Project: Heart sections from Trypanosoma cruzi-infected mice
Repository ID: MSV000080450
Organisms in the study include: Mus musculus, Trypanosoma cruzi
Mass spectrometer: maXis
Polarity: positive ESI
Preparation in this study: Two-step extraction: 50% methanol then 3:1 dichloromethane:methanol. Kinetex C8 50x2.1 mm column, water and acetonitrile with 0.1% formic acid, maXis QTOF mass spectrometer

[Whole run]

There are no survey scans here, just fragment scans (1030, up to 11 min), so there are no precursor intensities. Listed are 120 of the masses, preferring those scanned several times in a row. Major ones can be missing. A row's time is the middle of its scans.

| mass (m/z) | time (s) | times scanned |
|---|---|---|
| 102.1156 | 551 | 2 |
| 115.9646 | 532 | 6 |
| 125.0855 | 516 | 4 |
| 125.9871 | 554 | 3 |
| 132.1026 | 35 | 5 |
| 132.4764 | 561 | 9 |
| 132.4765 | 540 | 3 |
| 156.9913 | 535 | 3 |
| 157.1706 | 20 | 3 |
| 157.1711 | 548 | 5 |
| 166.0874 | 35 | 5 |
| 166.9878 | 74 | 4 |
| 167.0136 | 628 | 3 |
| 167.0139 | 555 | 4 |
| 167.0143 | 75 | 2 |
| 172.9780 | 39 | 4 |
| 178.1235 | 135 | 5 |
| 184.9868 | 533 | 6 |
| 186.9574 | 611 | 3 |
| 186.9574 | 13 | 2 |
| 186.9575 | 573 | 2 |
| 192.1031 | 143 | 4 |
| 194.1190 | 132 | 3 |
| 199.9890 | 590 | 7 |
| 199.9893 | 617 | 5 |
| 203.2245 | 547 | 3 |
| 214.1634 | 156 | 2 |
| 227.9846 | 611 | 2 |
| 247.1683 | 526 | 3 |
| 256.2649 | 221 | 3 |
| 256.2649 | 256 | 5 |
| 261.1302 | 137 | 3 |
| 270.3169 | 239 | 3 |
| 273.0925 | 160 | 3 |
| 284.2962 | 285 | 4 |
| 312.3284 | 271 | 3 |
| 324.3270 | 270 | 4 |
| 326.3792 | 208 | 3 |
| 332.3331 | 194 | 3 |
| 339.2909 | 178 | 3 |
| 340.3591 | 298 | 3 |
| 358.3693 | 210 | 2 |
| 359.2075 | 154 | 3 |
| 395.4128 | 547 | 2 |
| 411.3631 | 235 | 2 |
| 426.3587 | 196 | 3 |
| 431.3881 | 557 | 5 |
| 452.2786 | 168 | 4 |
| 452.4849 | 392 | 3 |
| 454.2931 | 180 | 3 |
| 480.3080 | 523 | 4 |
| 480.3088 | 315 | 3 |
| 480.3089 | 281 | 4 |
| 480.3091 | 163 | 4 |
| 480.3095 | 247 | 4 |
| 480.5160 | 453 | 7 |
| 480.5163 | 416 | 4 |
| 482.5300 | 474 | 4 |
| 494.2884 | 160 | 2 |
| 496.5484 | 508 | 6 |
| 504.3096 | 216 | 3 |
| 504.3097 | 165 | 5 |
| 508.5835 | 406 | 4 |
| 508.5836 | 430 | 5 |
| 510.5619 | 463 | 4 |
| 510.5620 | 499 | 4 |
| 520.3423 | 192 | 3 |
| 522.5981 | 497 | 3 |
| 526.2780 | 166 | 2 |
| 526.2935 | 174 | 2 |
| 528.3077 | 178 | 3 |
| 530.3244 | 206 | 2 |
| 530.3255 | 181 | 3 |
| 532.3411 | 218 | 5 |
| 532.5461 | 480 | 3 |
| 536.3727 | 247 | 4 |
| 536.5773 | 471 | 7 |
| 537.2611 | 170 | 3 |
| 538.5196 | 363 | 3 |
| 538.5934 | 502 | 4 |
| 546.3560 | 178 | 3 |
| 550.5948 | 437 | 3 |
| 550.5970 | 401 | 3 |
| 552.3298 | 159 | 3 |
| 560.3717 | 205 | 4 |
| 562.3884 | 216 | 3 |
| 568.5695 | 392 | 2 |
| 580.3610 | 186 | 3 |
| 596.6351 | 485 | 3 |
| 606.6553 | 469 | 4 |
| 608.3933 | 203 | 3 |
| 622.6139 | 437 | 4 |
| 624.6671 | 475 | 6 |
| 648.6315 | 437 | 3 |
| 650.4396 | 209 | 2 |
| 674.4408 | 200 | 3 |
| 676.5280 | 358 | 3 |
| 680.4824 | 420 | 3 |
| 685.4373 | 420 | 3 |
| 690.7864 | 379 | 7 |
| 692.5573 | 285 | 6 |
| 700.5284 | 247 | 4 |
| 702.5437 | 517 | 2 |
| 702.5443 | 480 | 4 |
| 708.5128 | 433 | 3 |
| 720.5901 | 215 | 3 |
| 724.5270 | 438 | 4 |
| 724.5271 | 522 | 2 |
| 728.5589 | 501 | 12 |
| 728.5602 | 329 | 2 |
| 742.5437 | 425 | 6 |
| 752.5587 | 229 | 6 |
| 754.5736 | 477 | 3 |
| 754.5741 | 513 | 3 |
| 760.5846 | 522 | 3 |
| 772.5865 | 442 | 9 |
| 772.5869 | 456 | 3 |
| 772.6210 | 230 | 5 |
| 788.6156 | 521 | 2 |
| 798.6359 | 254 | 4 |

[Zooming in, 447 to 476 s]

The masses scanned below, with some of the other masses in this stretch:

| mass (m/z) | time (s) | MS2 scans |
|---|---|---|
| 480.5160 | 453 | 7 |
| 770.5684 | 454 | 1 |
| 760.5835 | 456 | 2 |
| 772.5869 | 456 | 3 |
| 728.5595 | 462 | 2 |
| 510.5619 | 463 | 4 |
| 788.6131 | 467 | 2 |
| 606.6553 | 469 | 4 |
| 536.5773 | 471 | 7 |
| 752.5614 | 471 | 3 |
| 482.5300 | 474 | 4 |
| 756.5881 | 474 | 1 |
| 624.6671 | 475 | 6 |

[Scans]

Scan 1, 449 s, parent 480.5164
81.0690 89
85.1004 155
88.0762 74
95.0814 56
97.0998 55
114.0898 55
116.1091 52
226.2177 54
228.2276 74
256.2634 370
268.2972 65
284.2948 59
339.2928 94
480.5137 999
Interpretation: Ion formula probably C32H66NO+. A better scan would help confirm this. Confidence 0.81.
Ranked candidates for C32H65NO [M+H]+: N-hexadecylhexadecanamide, CCCCCCCCCCCCCCCCNC(=O)CCCCCCCCCCCCCCC 15%; N-octadecyltetradecanamide, CCCCCCCCCCCCCCCCCCNC(=O)CCCCCCCCCCCCC 11%; something else 74%
Peak formulas, by exact mass: m/z 81.0690 C6H9+; m/z 85.1004 C6H13+; m/z 88.0762 C4H10NO+; m/z 226.2177 C14H28NO+; m/z 256.2634 C16H34NO+; m/z 284.2948 C18H38NO+ loss of C14H28; m/z 480.5137 C32H66NO+ precursor

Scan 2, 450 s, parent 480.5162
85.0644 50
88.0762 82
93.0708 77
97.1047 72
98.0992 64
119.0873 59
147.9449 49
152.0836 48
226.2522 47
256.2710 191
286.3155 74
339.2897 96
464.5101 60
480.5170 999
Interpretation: Ion formula probably C32H66NO+. A better scan would help confirm this.

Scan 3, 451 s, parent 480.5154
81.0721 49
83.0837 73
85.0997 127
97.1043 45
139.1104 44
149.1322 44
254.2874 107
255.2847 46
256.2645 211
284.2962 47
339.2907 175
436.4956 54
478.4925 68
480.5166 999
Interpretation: Ion formula probably C32H66NO+.

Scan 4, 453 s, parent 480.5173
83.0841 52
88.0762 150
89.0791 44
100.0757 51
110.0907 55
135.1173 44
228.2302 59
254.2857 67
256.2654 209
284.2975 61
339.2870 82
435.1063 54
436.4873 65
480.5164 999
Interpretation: Ion formula probably C32H66NO+. A better scan would help confirm this. Confidence 0.81.
Ranked candidates for C32H65NO [M+H]+: N-hexadecylhexadecanamide, CCCCCCCCCCCCCCCCNC(=O)CCCCCCCCCCCCCCC 15%; N-octadecyltetradecanamide, CCCCCCCCCCCCCCCCCCNC(=O)CCCCCCCCCCCCC 11%; something else 74%
Peak formulas, by exact mass: m/z 88.0762 C4H10NO+; m/z 100.0757 C5H10NO+; m/z 135.1173 C10H15+; m/z 254.2857 C17H36N+; m/z 256.2654 C16H34NO+; m/z 284.2975 C18H38NO+ loss of C14H28; m/z 436.4873 C30H62N+ loss of C2H4O; m/z 480.5164 C32H66NO+ precursor

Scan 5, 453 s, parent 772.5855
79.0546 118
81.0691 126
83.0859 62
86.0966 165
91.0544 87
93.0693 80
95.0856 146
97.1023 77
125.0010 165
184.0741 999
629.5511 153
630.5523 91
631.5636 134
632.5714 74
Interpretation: Ion formula C43H83NO8P+; adduct and structure open. Confidence 0.98. Class: Glycerophospholipids.
Peak formulas, by exact mass: m/z 79.0546 C6H7+; m/z 81.0691 C6H9+; m/z 83.0859 C6H11+; m/z 86.0966 C5H12N+; m/z 91.0544 C7H7+; m/z 93.0693 C7H9+; m/z 95.0856 C7H11+; m/z 97.1023 C7H13+; m/z 629.5511 C41H73O4+; m/z 632.5714 C37H79NO4P+ loss of C6H4O4

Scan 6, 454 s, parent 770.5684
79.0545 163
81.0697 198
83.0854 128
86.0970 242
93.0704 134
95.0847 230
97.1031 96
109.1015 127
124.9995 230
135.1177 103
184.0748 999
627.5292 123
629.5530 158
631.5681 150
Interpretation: Ion formula C43H81NO8P+; adduct and structure open. Confidence 0.99. Class: Glycerophospholipids.
Peak formulas, by exact mass: m/z 79.0545 C6H7+; m/z 81.0697 C6H9+; m/z 83.0854 C6H11+; m/z 86.0970 C5H12N+; m/z 93.0704 C7H9+; m/z 95.0847 C7H11+; m/z 109.1015 C8H13+; m/z 135.1177 C10H15+; m/z 629.5530 C41H73O4+ loss of C2H8NO4P; m/z 631.5681 C41H75O4+ loss of C2H6NO4P

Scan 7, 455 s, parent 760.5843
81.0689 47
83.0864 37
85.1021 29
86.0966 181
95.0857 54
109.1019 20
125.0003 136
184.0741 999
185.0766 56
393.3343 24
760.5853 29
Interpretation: Fragments are those of a phosphatidylcholine. Mass fits PC 34:1, C42H82NO8P, as [M+H]+.
Peak formulas, by exact mass: m/z 81.0689 C6H9+; m/z 86.0966 C5H12N+; m/z 95.0857 C7H11+

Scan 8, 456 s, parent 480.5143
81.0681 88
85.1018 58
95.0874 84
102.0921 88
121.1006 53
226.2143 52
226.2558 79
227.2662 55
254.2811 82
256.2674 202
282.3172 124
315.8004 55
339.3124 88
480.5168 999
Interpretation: Ion formula probably C32H66NO+. A better scan would help confirm this.

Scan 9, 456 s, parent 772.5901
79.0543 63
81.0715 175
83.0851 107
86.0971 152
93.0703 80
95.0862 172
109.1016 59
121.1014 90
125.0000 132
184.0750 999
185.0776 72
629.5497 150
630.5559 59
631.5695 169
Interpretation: Ion formula C43H83NO8P+; adduct and structure open. A better scan would help confirm this. Confidence 0.91.
Peak formulas, by exact mass: m/z 79.0543 C6H7+; m/z 81.0715 C6H9+; m/z 83.0851 C6H11+; m/z 86.0971 C5H12N+; m/z 93.0703 C7H9+; m/z 95.0862 C7H11+; m/z 109.1016 C8H13+; m/z 121.1014 C9H13+; m/z 631.5695 C41H75O4+ loss of C2H8NO4P

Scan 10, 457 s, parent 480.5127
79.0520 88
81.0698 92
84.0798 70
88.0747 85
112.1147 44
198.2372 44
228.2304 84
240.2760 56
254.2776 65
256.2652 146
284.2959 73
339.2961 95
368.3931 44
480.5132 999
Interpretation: Ion formula probably C32H66NO+. A better scan would help confirm this.

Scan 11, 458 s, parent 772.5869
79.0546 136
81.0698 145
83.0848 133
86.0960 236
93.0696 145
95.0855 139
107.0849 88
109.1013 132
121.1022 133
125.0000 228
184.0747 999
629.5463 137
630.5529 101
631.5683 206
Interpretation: Ion formula C43H83NO8P+; adduct and structure open. Confidence 0.98. Class: Glycerophospholipids.
Peak formulas, by exact mass: m/z 79.0546 C6H7+; m/z 81.0698 C6H9+; m/z 83.0848 C6H11+; m/z 86.0960 C5H12N+; m/z 93.0696 C7H9+; m/z 95.0855 C7H11+; m/z 107.0849 C8H11+; m/z 109.1013 C8H13+; m/z 121.1022 C9H13+; m/z 631.5683 C41H75O4+ loss of C2H8NO4P

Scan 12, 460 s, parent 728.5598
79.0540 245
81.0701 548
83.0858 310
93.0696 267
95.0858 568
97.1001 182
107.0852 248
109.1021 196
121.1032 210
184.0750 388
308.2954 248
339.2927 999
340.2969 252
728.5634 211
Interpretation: Likely the lipid PE O-36:3 (C41H78NO7P, [M+H]+). Confidence 0.75.
Peak formulas, by exact mass: m/z 79.0540 C6H7+; m/z 81.0701 C6H9+; m/z 83.0858 C6H11+; m/z 93.0696 C7H9+; m/z 95.0858 C7H11+; m/z 97.1001 C7H13+; m/z 107.0852 C8H11+; m/z 109.1021 C8H13+; m/z 308.2954 C20H38NO+; m/z 728.5634 C41H79NO7P+ precursor

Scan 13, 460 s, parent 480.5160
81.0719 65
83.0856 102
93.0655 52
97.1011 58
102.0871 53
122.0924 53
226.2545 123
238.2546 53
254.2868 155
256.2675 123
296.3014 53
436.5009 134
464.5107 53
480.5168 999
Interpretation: Ion formula probably C32H66NO+. A better scan would help confirm this.

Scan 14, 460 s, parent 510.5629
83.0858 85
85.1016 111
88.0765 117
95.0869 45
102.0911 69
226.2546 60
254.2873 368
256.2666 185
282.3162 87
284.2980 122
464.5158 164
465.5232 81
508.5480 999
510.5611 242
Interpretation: Ion formula C34H72NO+; adduct and structure open.

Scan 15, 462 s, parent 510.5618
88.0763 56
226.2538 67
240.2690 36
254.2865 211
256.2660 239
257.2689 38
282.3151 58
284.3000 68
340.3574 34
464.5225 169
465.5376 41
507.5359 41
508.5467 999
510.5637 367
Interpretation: Ion formula C34H72NO+; adduct and structure open.

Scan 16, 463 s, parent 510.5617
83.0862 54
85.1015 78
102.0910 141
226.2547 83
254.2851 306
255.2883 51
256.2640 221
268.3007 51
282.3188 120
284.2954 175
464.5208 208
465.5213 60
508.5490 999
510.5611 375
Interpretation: Ion formula C34H72NO+; adduct and structure open. Confidence 0.97.
Ranked candidates for C34H71NO [M+H]+: CCCCCCCCCCCCCCCCCC[NH+]([O-])CCCCCCCCCCCCCCCC (in silico) 14%; N-ethyl-N-hexadecylhexadecan-1-amine oxide, CCCCCCCCCCCCCCCC[N+]([O-])(CC)CCCCCCCCCCCCCCCC 3%; something else 83%
Peak formulas, by exact mass: m/z 83.0862 C6H11+; m/z 85.1015 C6H13+; m/z 102.0910 C5H12NO+; m/z 226.2547 C15H32N+; m/z 254.2851 C17H36N+; m/z 256.2640 C16H34NO+; m/z 268.3007 C18H38N+; m/z 282.3188 C19H40N+; m/z 284.2954 C18H38NO+; m/z 464.5208 C32H66N+ loss of C2H6O; m/z 510.5611 C34H72NO+ precursor

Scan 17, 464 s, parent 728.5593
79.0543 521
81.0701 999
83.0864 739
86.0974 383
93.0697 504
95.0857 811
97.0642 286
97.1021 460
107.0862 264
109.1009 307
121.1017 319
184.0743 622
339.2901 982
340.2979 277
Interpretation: Ion formula C41H79NO7P+; adduct and structure open. Confidence 0.98. Class: Glycerophospholipids.
Peak formulas, by exact mass: m/z 79.0543 C6H7+; m/z 81.0701 C6H9+; m/z 83.0864 C6H11+; m/z 86.0974 C5H12N+; m/z 93.0697 C7H9+; m/z 95.0857 C7H11+; m/z 97.0642 C6H9O+; m/z 97.1021 C7H13+; m/z 107.0862 C8H11+; m/z 109.1009 C8H13+; m/z 121.1017 C9H13+; m/z 339.2901 C21H39O3+

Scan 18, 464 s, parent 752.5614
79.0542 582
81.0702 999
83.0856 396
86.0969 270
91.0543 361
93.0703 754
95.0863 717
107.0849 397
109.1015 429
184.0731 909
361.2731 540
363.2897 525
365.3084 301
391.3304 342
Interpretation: Ion formula probably C43H79NO7P+. Confidence 0.78.
Peak formulas, by exact mass: m/z 79.0542 C6H7+; m/z 81.0702 C6H9+; m/z 83.0856 C6H11+; m/z 86.0969 C5H12N+; m/z 91.0543 C7H7+; m/z 93.0703 C7H9+; m/z 95.0863 C7H11+; m/z 107.0849 C8H11+; m/z 109.1015 C8H13+; m/z 361.2731 C23H37O3+; m/z 363.2897 C23H39O3+

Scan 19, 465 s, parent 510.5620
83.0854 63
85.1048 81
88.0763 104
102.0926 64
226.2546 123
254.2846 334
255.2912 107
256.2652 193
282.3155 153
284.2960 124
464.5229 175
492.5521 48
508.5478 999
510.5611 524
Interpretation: Ion formula C34H72NO+; adduct and structure open. Confidence 0.97.
Ranked candidates for C34H71NO [M+H]+: CCCCCCCCCCCCCCCCCC[NH+]([O-])CCCCCCCCCCCCCCCC (in silico) 14%; N-ethyl-N-hexadecylhexadecan-1-amine oxide, CCCCCCCCCCCCCCCC[N+]([O-])(CC)CCCCCCCCCCCCCCCC 3%; something else 83%
Peak formulas, by exact mass: m/z 83.0854 C6H11+; m/z 88.0763 C4H10NO+; m/z 102.0926 C5H12NO+; m/z 226.2546 C15H32N+; m/z 254.2846 C17H36N+; m/z 256.2652 C16H34NO+; m/z 282.3155 C19H40N+; m/z 284.2960 C18H38NO+; m/z 464.5229 C32H66N+ loss of C2H6O; m/z 492.5521 C34H70N+ loss of H2O; m/z 510.5611 C34H72NO+ precursor

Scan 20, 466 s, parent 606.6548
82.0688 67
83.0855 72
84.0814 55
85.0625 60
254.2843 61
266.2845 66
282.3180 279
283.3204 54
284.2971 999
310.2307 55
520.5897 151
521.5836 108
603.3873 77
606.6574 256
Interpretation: Ranked ion formulas (unconfirmed): C41H84NO+, score 0.39. By mass alone: 84.0814 C5H10N+, 83.0855 C6H11+.

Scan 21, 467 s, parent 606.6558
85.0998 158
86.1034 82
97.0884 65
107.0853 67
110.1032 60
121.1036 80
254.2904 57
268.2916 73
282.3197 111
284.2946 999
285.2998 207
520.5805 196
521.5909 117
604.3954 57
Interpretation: Ranked ion formulas (unconfirmed): C41H84NO+, score 0.28.

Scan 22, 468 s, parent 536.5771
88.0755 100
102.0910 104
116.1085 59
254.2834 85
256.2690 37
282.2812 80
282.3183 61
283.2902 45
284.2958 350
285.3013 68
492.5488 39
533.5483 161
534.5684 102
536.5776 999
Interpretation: Tentatively N-octadecyloctadecanamide, CCCCCCCCCCCCCCCCCCNC(=O)CCCCCCCCCCCCCCCCC or a related isomer (C36H73NO, [M+H]+). Confidence 0.59.
Peak formulas, by exact mass: m/z 88.0755 C4H10NO+; m/z 102.0910 C5H12NO+; m/z 116.1085 C6H14NO+; m/z 254.2834 C17H36N+; m/z 282.2812 C18H36NO+; m/z 282.3183 C19H40N+; m/z 284.2958 C18H38NO+; m/z 492.5488 C34H70N+ loss of C2H4O; m/z 536.5776 C36H74NO+ precursor

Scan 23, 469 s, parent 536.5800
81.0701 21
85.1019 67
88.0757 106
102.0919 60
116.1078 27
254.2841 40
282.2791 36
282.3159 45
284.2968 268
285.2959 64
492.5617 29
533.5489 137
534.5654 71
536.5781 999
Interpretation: C36H74NO+; most likely C36H73NO as [M+H]+. No structure assigned. Confidence 0.90.
Ranked candidates for C36H73NO [M+H]+: N-octadecyloctadecanamide, CCCCCCCCCCCCCCCCCCNC(=O)CCCCCCCCCCCCCCCCC 51%; CCCCCCCCCCCCCCCCCCNC(=O)CCCCCCCCCCCCCCC(C)C (in silico) 3%; something else 46%
Peak formulas, by exact mass: m/z 81.0701 C6H9+; m/z 85.1019 C6H13+; m/z 88.0757 C4H10NO+; m/z 102.0919 C5H12NO+; m/z 116.1078 C6H14NO+; m/z 254.2841 C17H36N+; m/z 282.2791 C18H36NO+; m/z 282.3159 C19H40N+; m/z 284.2968 C18H38NO+; m/z 536.5781 C36H74NO+ precursor

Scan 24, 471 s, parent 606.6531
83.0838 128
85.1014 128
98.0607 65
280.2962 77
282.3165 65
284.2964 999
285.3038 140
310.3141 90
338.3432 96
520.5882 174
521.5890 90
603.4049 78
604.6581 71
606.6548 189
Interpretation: Ranked ion formulas (unconfirmed): C41H84NO+, score 0.22. By mass alone: 85.1014 C6H13+.

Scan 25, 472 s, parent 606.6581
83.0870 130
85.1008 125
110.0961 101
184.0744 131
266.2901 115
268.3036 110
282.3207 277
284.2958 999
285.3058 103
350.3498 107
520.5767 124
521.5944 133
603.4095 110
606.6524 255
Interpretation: Ranked ion formulas (unconfirmed): C41H84NO+, score 0.30. By mass alone: 85.1008 C6H13+, 83.0870 C6H11+.

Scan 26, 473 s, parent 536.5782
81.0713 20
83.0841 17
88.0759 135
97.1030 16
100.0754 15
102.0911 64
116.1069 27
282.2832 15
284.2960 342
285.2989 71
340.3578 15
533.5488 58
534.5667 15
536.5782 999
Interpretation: Tentatively N-octadecyloctadecanamide, CCCCCCCCCCCCCCCCCCNC(=O)CCCCCCCCCCCCCCCCC or a related isomer (C36H73NO, [M+H]+). Confidence 0.50. Class: Fatty Acyls.
Peak formulas, by exact mass: m/z 81.0713 C6H9+; m/z 88.0759 C4H10NO+; m/z 100.0754 C5H10NO+; m/z 102.0911 C5H12NO+; m/z 116.1069 C6H14NO+; m/z 284.2960 C18H38NO+; m/z 340.3578 C22H46NO+ loss of C14H28; m/z 536.5782 C36H74NO+ precursor

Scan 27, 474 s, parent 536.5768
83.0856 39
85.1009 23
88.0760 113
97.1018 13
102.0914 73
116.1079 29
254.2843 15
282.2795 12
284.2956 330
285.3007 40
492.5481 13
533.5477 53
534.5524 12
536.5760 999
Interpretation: Tentatively N-octadecyloctadecanamide, CCCCCCCCCCCCCCCCCCNC(=O)CCCCCCCCCCCCCCCCC or a related isomer (C36H73NO, [M+H]+). Confidence 0.51.
Peak formulas, by exact mass: m/z 83.0856 C6H11+; m/z 85.1009 C6H13+; m/z 88.0760 C4H10NO+; m/z 97.1018 C7H13+; m/z 102.0914 C5H12NO+; m/z 116.1079 C6H14NO+; m/z 254.2843 C17H36N+; m/z 284.2956 C18H38NO+; m/z 536.5760 C36H74NO+ precursor

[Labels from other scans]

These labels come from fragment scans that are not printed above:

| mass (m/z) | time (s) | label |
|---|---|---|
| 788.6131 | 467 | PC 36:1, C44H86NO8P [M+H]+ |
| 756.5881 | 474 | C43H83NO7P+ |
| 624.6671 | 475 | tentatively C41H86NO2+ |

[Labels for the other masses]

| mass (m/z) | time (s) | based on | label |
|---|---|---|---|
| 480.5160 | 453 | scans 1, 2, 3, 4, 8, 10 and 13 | tentatively C32H66NO+ |
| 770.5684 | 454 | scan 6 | C43H81NO8P+ |
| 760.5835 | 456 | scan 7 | PC 34:1, C42H82NO8P [M+H]+ |
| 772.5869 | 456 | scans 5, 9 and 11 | C43H83NO8P+ |
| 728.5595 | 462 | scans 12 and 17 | likely PE O-36:3, C41H78NO7P [M+H]+ |
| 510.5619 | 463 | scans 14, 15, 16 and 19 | probably C34H72NO+ |
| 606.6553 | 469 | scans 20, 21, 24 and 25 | no label |
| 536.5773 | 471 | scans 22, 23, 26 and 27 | tentatively N-octadecyloctadecanamide or an isomer, C36H73NO [M+H]+, usually a lab contaminant |
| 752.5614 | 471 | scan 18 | tentatively C43H79NO7P+ |
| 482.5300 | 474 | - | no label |